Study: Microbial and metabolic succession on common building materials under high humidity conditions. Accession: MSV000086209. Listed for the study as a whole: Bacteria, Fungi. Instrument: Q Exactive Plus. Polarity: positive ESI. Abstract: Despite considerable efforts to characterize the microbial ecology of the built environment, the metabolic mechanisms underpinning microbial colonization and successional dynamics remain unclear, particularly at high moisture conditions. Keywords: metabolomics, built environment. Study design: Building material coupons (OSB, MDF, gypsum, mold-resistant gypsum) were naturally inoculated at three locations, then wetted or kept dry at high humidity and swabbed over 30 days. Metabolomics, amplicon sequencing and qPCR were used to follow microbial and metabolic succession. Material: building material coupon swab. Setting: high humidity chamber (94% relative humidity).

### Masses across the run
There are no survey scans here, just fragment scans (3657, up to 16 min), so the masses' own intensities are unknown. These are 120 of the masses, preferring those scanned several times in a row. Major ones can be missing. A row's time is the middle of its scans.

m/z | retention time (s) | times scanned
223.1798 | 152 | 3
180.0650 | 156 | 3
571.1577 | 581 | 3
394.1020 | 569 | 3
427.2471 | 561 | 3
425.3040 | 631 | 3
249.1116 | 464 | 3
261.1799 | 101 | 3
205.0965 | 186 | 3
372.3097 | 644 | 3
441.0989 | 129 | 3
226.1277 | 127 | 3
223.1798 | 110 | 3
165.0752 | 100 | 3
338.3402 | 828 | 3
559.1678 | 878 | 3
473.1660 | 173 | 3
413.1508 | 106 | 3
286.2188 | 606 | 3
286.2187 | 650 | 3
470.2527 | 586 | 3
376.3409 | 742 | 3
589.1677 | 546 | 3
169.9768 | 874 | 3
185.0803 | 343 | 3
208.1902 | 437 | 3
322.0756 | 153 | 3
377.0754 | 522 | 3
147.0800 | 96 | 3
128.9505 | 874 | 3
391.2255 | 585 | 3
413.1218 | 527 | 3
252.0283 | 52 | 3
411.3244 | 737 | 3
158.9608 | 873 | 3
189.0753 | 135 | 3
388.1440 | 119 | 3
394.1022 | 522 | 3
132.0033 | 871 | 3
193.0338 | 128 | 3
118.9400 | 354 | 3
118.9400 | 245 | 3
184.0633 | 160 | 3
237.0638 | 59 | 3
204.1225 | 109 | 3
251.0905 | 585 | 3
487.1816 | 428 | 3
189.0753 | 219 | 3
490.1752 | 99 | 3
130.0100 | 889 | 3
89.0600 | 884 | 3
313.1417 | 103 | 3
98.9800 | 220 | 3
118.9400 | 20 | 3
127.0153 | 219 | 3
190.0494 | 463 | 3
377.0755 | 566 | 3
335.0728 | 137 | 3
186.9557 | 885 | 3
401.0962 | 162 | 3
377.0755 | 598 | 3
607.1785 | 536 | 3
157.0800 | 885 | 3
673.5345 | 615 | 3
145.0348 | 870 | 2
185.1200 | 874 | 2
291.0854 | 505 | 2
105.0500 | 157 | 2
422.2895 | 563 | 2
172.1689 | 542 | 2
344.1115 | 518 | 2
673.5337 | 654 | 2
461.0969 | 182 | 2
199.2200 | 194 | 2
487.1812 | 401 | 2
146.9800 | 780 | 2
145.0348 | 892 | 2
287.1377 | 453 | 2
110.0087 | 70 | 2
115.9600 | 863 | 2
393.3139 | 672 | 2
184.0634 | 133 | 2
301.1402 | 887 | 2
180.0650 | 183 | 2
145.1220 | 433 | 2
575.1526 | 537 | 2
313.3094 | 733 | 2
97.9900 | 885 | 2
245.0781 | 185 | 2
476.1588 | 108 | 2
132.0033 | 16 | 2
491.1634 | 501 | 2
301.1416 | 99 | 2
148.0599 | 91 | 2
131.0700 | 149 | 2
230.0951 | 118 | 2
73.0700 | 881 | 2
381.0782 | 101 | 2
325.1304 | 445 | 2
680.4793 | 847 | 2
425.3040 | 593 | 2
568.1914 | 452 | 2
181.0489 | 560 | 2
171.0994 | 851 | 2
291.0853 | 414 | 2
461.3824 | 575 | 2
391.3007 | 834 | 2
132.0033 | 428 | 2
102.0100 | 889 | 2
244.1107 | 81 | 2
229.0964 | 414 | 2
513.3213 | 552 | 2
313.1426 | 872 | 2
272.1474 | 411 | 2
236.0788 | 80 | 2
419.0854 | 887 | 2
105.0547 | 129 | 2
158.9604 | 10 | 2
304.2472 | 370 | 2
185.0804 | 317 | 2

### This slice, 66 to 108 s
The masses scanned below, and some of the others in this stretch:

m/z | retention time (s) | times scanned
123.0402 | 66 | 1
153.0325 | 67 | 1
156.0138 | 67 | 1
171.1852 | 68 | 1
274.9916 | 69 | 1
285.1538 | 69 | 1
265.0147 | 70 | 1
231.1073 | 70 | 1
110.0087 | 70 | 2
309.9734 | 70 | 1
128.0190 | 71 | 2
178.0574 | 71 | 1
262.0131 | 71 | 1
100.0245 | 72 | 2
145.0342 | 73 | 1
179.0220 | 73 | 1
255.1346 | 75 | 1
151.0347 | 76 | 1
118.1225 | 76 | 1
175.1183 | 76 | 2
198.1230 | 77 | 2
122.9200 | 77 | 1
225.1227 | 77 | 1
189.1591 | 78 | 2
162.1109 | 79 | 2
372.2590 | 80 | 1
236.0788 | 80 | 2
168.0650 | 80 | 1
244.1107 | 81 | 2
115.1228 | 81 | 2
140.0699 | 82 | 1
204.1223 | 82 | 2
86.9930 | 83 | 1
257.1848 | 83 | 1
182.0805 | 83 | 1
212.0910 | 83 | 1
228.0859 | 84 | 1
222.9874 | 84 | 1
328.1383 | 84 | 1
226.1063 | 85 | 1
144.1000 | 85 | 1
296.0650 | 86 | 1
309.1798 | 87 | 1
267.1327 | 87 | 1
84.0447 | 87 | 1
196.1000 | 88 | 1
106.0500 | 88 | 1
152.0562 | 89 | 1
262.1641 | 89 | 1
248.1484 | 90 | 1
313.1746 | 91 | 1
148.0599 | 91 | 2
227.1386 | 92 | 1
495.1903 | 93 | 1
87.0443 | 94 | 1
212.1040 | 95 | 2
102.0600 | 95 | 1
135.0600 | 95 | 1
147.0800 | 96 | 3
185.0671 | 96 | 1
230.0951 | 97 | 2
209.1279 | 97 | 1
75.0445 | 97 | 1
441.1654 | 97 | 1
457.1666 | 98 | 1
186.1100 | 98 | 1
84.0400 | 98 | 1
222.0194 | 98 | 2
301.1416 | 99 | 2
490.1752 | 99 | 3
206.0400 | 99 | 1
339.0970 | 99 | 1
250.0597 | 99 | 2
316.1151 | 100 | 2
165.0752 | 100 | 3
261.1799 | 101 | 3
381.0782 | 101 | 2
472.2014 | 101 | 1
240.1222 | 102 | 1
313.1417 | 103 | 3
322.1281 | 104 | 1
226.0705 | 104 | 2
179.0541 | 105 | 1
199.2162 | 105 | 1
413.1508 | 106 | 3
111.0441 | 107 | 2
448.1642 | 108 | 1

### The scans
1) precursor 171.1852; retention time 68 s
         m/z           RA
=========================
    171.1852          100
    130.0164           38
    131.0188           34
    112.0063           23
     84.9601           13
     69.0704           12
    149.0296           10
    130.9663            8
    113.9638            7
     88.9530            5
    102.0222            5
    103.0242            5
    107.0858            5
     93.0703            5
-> Small ions: 69.0704 C5H9+. No formula scored well. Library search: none.

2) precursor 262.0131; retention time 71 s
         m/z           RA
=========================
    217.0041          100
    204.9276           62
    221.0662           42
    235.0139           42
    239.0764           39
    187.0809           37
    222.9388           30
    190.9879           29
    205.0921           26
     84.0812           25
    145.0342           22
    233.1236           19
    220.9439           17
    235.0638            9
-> No formula scored well. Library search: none.

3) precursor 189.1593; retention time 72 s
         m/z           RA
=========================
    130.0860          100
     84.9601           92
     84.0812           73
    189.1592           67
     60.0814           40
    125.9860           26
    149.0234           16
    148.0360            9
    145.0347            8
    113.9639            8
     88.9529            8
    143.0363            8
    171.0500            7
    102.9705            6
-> Ion formula C9H21N2O2+; adduct and structure open. Likely class: Carboxylic acids and derivatives.
Peak formulas, by exact mass:
  60.0814 = C3H10N+
  84.0812 = C5H10N+
  130.0860 = C6H12NO2+ (loss of C3H9N)
  189.1592 = C9H21N2O2+ (precursor)

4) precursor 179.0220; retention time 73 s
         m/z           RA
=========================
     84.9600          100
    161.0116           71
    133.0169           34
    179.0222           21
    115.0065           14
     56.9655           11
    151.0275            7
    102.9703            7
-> Reads as calcium adduct ion (CaC5H10NO2Na+).

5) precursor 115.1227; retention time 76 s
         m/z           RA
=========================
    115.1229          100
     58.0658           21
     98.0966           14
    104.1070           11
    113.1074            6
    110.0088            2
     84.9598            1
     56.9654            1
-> Ion formula C6H15N2+; adduct and structure open.
Peak formulas, by exact mass:
  58.0658 = C3H8N+ (loss of C3H7N)
  98.0966 = C6H12N+ (loss of NH3)
  115.1229 = C6H15N2+ (precursor)

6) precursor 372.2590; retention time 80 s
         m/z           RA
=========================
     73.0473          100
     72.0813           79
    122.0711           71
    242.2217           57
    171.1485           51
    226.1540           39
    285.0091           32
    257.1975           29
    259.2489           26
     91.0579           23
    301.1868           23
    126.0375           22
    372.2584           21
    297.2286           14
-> Neutral losses: C2H5NO2 to 297.2286. Small ions: 122.0711 C6H8N3+, 72.0813 C4H10N+. No formula scored well. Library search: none.

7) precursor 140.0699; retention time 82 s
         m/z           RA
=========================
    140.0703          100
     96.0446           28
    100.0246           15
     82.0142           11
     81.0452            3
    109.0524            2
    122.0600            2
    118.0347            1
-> Ion formula C7H10NO2+; adduct and structure open.
Peak formulas, by exact mass:
  96.0446 = C5H6NO+ (loss of C2H4O)
  122.0600 = C7H8NO+ (loss of H2O)
  140.0703 = C7H10NO2+ (precursor)

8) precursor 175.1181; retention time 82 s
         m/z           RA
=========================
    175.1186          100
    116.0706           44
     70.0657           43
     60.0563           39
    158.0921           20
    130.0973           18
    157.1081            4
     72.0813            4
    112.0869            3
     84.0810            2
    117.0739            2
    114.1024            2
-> Arginine, C6H14N4O2, [M+H]+, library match (level 2). SMILES N=C(N)NCCCC(N)C(=O)O. Compound class: Organic acids and derivatives / Carboxylic acids and derivatives.
Peak formulas, by exact mass:
  70.0657 = C4H8N+
  72.0813 = C4H10N+
  112.0869 = C5H10N3+ (loss of CH5NO2)
  114.1024 = C5H12N3+ (loss of CH3NO2)
  116.0706 = C5H10NO2+ (piece *CCCC(N)C(=O)O)
  130.0973 = C5H12N3O+ (loss of CH3NO)
  157.1081 = C6H13N4O+ (loss of H2O)
  158.0921 = C6H12N3O2+ (loss of NH3)
  175.1186 = C6H15N4O2+ (precursor)

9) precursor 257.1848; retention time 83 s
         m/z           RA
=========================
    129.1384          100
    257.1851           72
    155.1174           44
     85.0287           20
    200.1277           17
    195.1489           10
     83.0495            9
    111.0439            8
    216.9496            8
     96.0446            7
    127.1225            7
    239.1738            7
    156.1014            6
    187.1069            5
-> Likely formula C13H24N2O3 ([M+H]+, ion C13H25N2O3+).
Peak formulas, by exact mass:
  83.0495 = C5H7O+
  85.0287 = C4H5O2+
  96.0446 = C5H6NO+
  111.0439 = C6H7O2+
  127.1225 = C7H15N2+
  129.1384 = C7H17N2+
  155.1174 = C8H15N2O+
  156.1014 = C8H14NO2+
  187.1069 = C8H15N2O3+ (loss of C5H10)
  195.1489 = C11H19N2O+ (loss of C2H6O2)
  200.1277 = C10H18NO3+ (loss of C3H7N)
  257.1851 = C13H25N2O3+ (precursor)

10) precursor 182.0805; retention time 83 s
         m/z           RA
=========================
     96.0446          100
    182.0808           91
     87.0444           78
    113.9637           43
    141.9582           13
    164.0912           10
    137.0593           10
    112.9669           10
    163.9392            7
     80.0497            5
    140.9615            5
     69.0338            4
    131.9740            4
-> Ion formula C9H12NO3+; adduct and structure open.
Peak formulas, by exact mass:
  69.0338 = C4H5O+
  80.0497 = C5H6N+
  87.0444 = C4H7O2+ (loss of C5H5NO)
  96.0446 = C5H6NO+ (loss of C4H6O2)
  137.0593 = C8H9O2+ (loss of CH3NO)
  182.0808 = C9H12NO3+ (precursor)

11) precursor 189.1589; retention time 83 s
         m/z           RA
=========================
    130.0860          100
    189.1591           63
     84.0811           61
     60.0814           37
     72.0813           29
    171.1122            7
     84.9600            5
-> Level 2: Nepsilon,nepsilon,nepsilon-trimethyllysine | C9H20N2O2 | [M+H]+ | C[N+](C)(C)CCCCC(N)C(=O)[O-] Stereochemistry is not determined. Compound class: Organic acids and derivatives > Carboxylic acids and derivatives.
Peak formulas, by exact mass:
  60.0814 = C3H10N+ protonated trimethylamine
  84.0811 = C5H10N+
  130.0860 = C6H12NO2+ (loss of C3H9N)
  189.1591 = C9H21N2O2+ (precursor)

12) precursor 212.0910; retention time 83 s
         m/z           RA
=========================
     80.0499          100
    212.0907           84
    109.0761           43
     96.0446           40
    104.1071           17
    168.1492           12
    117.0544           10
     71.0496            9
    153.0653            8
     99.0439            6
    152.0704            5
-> Ion formula C10H14NO4+; adduct and structure open.
Peak formulas, by exact mass:
  71.0496 = C4H7O+
  80.0499 = C5H6N+
  96.0446 = C5H6NO+
  99.0439 = C5H7O2+
  117.0544 = C5H9O3+ (loss of C5H5NO)
  152.0704 = C8H10NO2+ (loss of C2H4O2)
  212.0907 = C10H14NO4+ (precursor)
Possible structures for C10H13NO4 [M+H]+ (probability):
  O=Cc1cccn1C1CC(O)C(CO)O1: 0.21
  1-[4-hydroxy-5-(hydroxymethyl)oxolan-2-yl]pyridin-4-one, O=c1ccn(C2CC(O)C(CO)O2)cc1: 0.04
  not listed: 0.75

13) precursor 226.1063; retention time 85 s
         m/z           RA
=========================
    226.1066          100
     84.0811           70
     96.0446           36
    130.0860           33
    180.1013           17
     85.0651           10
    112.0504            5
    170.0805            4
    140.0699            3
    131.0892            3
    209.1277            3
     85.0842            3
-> Ion formula C11H16NO4+; adduct and structure open.
Peak formulas, by exact mass:
  84.0811 = C5H10N+
  85.0651 = C5H9O+
  96.0446 = C5H6NO+
  130.0860 = C6H12NO2+ (loss of C5H4O2)
  140.0699 = C7H10NO2+ (loss of C4H6O2)
  170.0805 = C8H12NO3+ (loss of C3H4O)
  180.1013 = C10H14NO2+ (loss of CH2O2)
  226.1066 = C11H16NO4+ (precursor)

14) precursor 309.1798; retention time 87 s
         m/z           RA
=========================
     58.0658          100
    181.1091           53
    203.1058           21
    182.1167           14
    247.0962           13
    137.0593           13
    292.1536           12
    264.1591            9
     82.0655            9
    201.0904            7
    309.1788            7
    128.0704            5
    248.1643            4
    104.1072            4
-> Tentative composition C16H25N2O4+.
Peak formulas, by exact mass:
  58.0658 = C3H8N+
  82.0655 = C5H8N+
  104.1072 = C5H14NO+
  128.0704 = C6H10NO2+
  137.0593 = C8H9O2+
  181.1091 = C10H15NO2+•
  182.1167 = C10H16NO2+
  201.0904 = C13H13O2+
  203.1058 = C13H15O2+
  248.1643 = C15H22NO2+ (loss of CH3NO2)
  264.1591 = C15H22NO3+ (loss of CH3NO)
  292.1536 = C16H22NO4+ (loss of NH3)
  309.1788 = C16H25N2O4+ (precursor)

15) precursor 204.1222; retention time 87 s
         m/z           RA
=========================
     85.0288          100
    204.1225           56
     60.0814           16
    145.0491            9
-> Putatively Acetylcarnitine (C9H18NO4, [M]+): CC(=O)OC(CC(=O)O)C[N+](C)(C)C Lipid shorthand: CAR 2:0. (Lipids and lipid-like molecules / Fatty Acyls).
Peak formulas, by exact mass:
  60.0814 = C3H10N+ protonated trimethylamine
  85.0288 = C4H5O2+ acylcarnitine marker
  145.0491 = C6H9O4+ (piece *CC(CC(=O)O)OC(C)=O)
  204.1225 = C9H18NO4+ (precursor)

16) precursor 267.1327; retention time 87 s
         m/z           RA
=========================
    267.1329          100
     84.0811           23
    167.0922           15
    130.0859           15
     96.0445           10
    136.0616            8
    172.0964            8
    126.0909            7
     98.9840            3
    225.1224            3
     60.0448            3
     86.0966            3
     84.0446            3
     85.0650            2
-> Ion formula C13H19N2O4+; adduct and structure open. Likely class: Carboxylic acids and derivatives.
Peak formulas, by exact mass:
  60.0448 = C2H6NO+
  84.0446 = C4H6NO+
  84.0811 = C5H10N+
  85.0650 = C5H9O+
  86.0966 = C5H12N+
  96.0445 = C5H6NO+
  126.0909 = C7H12NO+
  130.0859 = C6H12NO2+
  172.0964 = C8H14NO3+ (loss of C5H5NO)
  225.1224 = C11H17N2O3+ (loss of C2H2O)
  267.1329 = C13H19N2O4+ (precursor)
Possible structures for C13H18N2O4 [M+H]+ (probability):
  CC(=O)NC(CCCCn1ccc(=O)cc1)C(=O)O (in silico): 0.12
  CC(=O)NC(CCCC[n+]1cccc(O)c1)C(=O)[O-] (in silico): 0.03
  not listed: 0.85

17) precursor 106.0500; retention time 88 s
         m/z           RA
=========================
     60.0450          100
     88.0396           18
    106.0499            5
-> C3H7NO3, seen as [M+H]+; assigned to SERINE, NC(CO)C(=O)O. Likely class: Carboxylic acids and derivatives.
Peak formulas, by exact mass:
  60.0450 = C2H6NO+ (loss of CH2O2)
  88.0396 = C3H6NO2+ (loss of H2O)
  106.0499 = C3H8NO3+ (precursor)
Possible structures for C3H7NO3 [M+H]+ (probability):
  SERINE, NC(CO)C(=O)O: 0.92
  not listed: 0.08

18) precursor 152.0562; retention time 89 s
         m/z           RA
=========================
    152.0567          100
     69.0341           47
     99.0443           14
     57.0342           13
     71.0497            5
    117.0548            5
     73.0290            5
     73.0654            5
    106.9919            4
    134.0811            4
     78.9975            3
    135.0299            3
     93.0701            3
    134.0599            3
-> Ion formula C5H6N5O+; adduct and structure open.
Peak formulas, by exact mass:
  135.0299 = C5H3N4O+ (loss of NH3)
  152.0567 = C5H6N5O+ (precursor)

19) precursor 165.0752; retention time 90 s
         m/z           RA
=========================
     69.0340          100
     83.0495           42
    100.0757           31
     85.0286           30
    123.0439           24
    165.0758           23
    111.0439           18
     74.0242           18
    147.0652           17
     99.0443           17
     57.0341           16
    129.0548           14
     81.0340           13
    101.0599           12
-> Likely formula C6H12O5 ([M+H]+, ion C6H13O5+).
Peak formulas, by exact mass:
  57.0341 = C3H5O+
  69.0340 = C4H5O+
  81.0340 = C5H5O+
  83.0495 = C5H7O+
  85.0286 = C4H5O2+
  99.0443 = C5H7O2+
  101.0599 = C5H9O2+ (loss of CH2O2 + H2O)
  111.0439 = C6H7O2+ (loss of 3 H2O)
  129.0548 = C6H9O3+ (loss of 2 H2O)
  147.0652 = C6H11O4+ (loss of H2O)
  165.0758 = C6H13O5+ (precursor)
Possible structures for C6H12O5 [M+H]+ (probability):
  2-[(1R)-1,2-dihydroxyethyl]oxolane-3,4-diol, OCC(O)C1OCC(O)C1O: 0.12
  1,5-anhydro-glucitol, OCC1OCC(O)C(O)C1O: 0.06
  6-(hydroxymethyl)oxane-2,3,5-triol, OCC1OC(O)C(O)CC1O: 0.04
  Arabino-2-deoxyhexose, OCC1OC(O)CC(O)C1O: 0.03
  not listed: 0.75

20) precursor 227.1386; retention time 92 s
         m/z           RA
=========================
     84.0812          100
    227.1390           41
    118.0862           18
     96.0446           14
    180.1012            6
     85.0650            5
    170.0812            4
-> Tentative composition C11H19N2O3+.
Peak formulas, by exact mass:
  84.0812 = C5H10N+
  85.0650 = C5H9O+
  96.0446 = C5H6NO+
  118.0862 = C5H12NO2+
  170.0812 = C8H12NO3+ (loss of C3H7N)
  180.1012 = C10H14NO2+ (loss of CH5NO)
  227.1390 = C11H19N2O3+ (precursor)
Possible structures for C11H18N2O3 [M+H]+ (probability):
  CC1(O)CC(NN2CCCCC2)=C(O)C1=O: 0.12
  not listed: 0.88

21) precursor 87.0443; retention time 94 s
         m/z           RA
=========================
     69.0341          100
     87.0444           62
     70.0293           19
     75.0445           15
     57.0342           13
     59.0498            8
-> Likely formula C4H6O2 ([M+H]+, ion C4H7O2+).
Peak formulas, by exact mass:
  57.0342 = C3H5O+ (loss of CH2O)
  59.0498 = C3H7O+ (loss of CO)
  69.0341 = C4H5O+ (loss of H2O)
  87.0444 = C4H7O2+ (precursor)

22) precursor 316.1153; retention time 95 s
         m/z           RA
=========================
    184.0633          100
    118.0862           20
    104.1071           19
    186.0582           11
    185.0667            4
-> Small ions: 118.0862 C5H12NO2+, 104.1071 C5H14NO+. Possible markers: 104.1071 (choline). No formula scored well. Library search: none.

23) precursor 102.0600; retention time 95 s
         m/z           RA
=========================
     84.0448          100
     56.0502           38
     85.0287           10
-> No formula scored well. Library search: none.

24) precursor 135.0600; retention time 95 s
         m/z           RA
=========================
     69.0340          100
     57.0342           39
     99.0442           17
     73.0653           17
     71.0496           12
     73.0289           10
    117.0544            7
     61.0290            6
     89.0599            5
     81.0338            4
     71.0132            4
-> Small ions: 73.0653 C4H9O+, 71.0496 C4H7O+, 57.0342 C3H5O+. No formula scored well. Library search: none.

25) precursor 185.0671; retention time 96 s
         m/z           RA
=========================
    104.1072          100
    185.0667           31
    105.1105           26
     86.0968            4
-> [M+H]+ of C5H13NO4S, probably choline sulfate, C[N+](C)(C)CCOS(=O)(=O)[O-]. Likely class: Organic sulfuric acids and derivatives. The selected precursor is its M+1 isotope peak.

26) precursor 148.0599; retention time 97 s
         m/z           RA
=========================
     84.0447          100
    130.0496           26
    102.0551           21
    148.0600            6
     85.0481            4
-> glutamic acid, C5H9NO4, [M+H]+, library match (level 2). SMILES NC(CCC(=O)O)C(=O)O Regioisomers cannot be ruled out by MS2. Class: Organic acids and derivatives / Carboxylic acids and derivatives.
Peak formulas, by exact mass:
  84.0447 = C4H6NO+ (loss of CH2O2 + H2O)
  102.0551 = C4H8NO2+ (loss of CH2O2)
  130.0496 = C5H8NO3+ (loss of H2O)
  148.0600 = C5H10NO4+ (precursor)

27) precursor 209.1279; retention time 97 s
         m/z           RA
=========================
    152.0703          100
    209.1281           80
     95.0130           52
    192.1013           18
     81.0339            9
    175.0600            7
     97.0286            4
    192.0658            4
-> Ion formula C11H17N2O2+; adduct and structure open. Likely class: Furans.
Peak formulas, by exact mass:
  81.0339 = C5H5O+
  95.0130 = C5H3O2+
  97.0286 = C5H5O2+
  152.0703 = C8H10NO2+ (loss of C3H7N)
  192.1013 = C11H14NO2+ (loss of NH3)
  209.1281 = C11H17N2O2+ (precursor)

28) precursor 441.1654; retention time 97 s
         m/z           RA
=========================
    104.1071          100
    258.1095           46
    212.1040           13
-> Small ions: 104.1071 C5H14NO+. Possible markers: 104.1071 (choline). No formula scored well. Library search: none.

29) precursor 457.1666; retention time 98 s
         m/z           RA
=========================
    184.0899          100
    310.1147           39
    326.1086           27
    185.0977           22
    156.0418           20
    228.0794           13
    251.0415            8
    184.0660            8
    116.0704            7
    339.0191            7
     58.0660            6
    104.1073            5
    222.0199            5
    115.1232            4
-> Small ions: 116.0704 C5H10NO2+, 104.1073 C5H14NO+. No formula scored well. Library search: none.

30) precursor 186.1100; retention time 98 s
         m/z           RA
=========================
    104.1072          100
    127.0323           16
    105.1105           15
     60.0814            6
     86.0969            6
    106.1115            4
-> Small ions: 104.1072 C5H14NO+, 86.0969 C5H12N+, 60.0814 C3H10N+. Possible markers: 104.1072 (choline). No formula scored well. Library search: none.

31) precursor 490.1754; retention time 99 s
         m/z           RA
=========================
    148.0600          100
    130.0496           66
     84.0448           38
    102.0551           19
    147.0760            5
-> Reads as magnesium adduct ion (MgC17H30N4O11+).

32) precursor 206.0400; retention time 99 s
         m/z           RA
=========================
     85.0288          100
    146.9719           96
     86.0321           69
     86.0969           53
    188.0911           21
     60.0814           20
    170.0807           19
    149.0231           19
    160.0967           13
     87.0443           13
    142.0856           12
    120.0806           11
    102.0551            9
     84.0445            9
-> No formula scored well. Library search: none.

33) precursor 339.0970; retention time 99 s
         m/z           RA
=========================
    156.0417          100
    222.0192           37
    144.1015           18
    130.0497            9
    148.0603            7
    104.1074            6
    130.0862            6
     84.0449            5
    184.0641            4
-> Small ions: 130.0862 C6H12NO2+, 130.0497 C5H8NO3+, 104.1074 C5H14NO+. Candidate ion formulas, none certain: C18H15N2O5+, score 0.48. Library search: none.

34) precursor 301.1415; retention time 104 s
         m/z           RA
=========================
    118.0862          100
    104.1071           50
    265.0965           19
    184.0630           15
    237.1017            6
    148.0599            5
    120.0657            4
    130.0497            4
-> Tentative composition C16H22NaO4+. This ion alone may not settle the call. Much of the strong signal is not assigned to this ion.

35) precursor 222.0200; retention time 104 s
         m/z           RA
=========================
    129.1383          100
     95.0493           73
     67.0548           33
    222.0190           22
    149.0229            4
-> No formula scored well. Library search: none.

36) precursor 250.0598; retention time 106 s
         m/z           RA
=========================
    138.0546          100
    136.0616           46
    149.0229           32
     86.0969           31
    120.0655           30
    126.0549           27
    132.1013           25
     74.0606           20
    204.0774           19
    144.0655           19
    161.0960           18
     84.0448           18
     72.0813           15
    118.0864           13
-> Small ions: 144.0655 C6H10NO3+, 136.0616 C5H6N5+, 126.0549 C6H8NO2+, 120.0655 C4H10NO3+, 118.0864 C5H12NO2+, 86.0969 C5H12N+, 84.0448 C4H6NO+, 74.0606 C3H8NO+, 72.0813 C4H10N+. Possible markers: 136.0616 (protonated adenine), 86.0969 (leucine or isoleucine immonium), 84.0448 (glutamate or glutamine fragment). No formula scored well. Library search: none.

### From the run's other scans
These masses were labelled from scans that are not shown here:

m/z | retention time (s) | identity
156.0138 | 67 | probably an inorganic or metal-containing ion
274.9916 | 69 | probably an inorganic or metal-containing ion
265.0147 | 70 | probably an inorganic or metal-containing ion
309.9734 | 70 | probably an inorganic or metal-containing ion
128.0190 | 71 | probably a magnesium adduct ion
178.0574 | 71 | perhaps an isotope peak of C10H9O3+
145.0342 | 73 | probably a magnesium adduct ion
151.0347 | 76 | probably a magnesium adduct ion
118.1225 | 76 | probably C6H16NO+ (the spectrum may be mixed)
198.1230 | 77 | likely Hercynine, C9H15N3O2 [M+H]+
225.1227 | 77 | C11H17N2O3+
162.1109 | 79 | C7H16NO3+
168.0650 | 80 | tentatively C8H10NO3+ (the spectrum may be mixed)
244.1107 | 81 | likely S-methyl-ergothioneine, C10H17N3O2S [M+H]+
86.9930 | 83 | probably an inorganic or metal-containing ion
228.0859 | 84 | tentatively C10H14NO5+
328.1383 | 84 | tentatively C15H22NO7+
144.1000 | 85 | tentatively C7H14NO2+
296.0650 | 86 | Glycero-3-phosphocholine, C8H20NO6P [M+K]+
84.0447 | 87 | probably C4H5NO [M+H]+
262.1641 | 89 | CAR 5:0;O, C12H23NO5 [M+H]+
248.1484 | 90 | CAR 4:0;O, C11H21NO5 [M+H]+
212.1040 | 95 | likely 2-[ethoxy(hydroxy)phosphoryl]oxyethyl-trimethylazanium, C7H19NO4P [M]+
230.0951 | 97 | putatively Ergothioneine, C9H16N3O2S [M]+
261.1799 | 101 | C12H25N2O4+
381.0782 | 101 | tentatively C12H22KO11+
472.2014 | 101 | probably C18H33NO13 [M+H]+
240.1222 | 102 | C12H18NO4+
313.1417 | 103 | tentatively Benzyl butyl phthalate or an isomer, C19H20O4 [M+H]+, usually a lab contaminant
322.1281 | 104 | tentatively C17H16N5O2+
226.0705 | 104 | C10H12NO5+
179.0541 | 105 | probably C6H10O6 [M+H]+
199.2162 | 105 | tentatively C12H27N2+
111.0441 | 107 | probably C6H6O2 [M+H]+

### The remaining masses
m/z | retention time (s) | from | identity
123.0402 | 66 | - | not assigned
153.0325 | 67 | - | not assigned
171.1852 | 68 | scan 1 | not assigned
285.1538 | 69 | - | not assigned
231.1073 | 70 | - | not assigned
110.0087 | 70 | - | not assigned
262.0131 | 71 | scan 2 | not assigned
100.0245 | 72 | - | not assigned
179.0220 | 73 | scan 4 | probably a calcium adduct ion
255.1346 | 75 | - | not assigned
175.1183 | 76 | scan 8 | putatively Arginine, C6H14N4O2 [M+H]+
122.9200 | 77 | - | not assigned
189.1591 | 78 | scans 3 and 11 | putatively Nepsilon,nepsilon,nepsilon-trimethyllysine, C9H20N2O2 [M+H]+
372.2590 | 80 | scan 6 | not assigned
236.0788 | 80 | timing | probably [M+K]+ of the molecule that gives 198.1230 (likely Hercynine)
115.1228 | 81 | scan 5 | C6H15N2+
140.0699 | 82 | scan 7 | C7H10NO2+
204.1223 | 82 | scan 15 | putatively Acetylcarnitine, C9H18NO4 [M]+
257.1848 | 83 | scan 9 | probably C13H24N2O3 [M+H]+
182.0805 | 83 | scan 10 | C9H12NO3+
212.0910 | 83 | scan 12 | C10H14NO4+
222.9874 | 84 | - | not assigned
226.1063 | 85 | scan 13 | C11H16NO4+
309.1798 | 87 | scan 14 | tentatively C16H25N2O4+
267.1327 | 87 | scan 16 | C13H19N2O4+
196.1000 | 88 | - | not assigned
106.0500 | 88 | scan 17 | SERINE, C3H7NO3 [M+H]+
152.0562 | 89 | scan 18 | C5H6N5O+
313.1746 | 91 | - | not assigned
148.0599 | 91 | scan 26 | putatively glutamic acid, C5H9NO4 [M+H]+
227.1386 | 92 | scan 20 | tentatively C11H19N2O3+
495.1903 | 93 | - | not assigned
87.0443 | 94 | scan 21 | probably C4H6O2 [M+H]+
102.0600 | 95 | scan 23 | not assigned
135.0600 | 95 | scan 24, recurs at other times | not assigned (perhaps background, or a peak's tail)
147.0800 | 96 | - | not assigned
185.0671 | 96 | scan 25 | perhaps an isotope peak of C5H14NO4S+
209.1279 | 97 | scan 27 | C11H17N2O2+
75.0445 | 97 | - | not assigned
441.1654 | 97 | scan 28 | not assigned
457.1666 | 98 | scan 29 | not assigned
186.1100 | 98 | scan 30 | not assigned
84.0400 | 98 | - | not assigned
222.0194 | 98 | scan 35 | not assigned
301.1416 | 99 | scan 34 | tentatively C16H22NaO4+ (the spectrum may be mixed)
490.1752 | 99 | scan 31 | probably a magnesium adduct ion
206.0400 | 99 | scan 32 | not assigned
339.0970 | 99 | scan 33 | not assigned
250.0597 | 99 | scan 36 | not assigned
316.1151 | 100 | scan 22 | not assigned
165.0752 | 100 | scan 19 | probably C6H12O5 [M+H]+
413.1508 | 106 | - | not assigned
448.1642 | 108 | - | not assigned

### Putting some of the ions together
- At 77 s, 2 masses probably come from one molecule, likely Hercynine (C9H15N3O2): 198.1230 [M+H]+ and 236.0788 [M+K]+.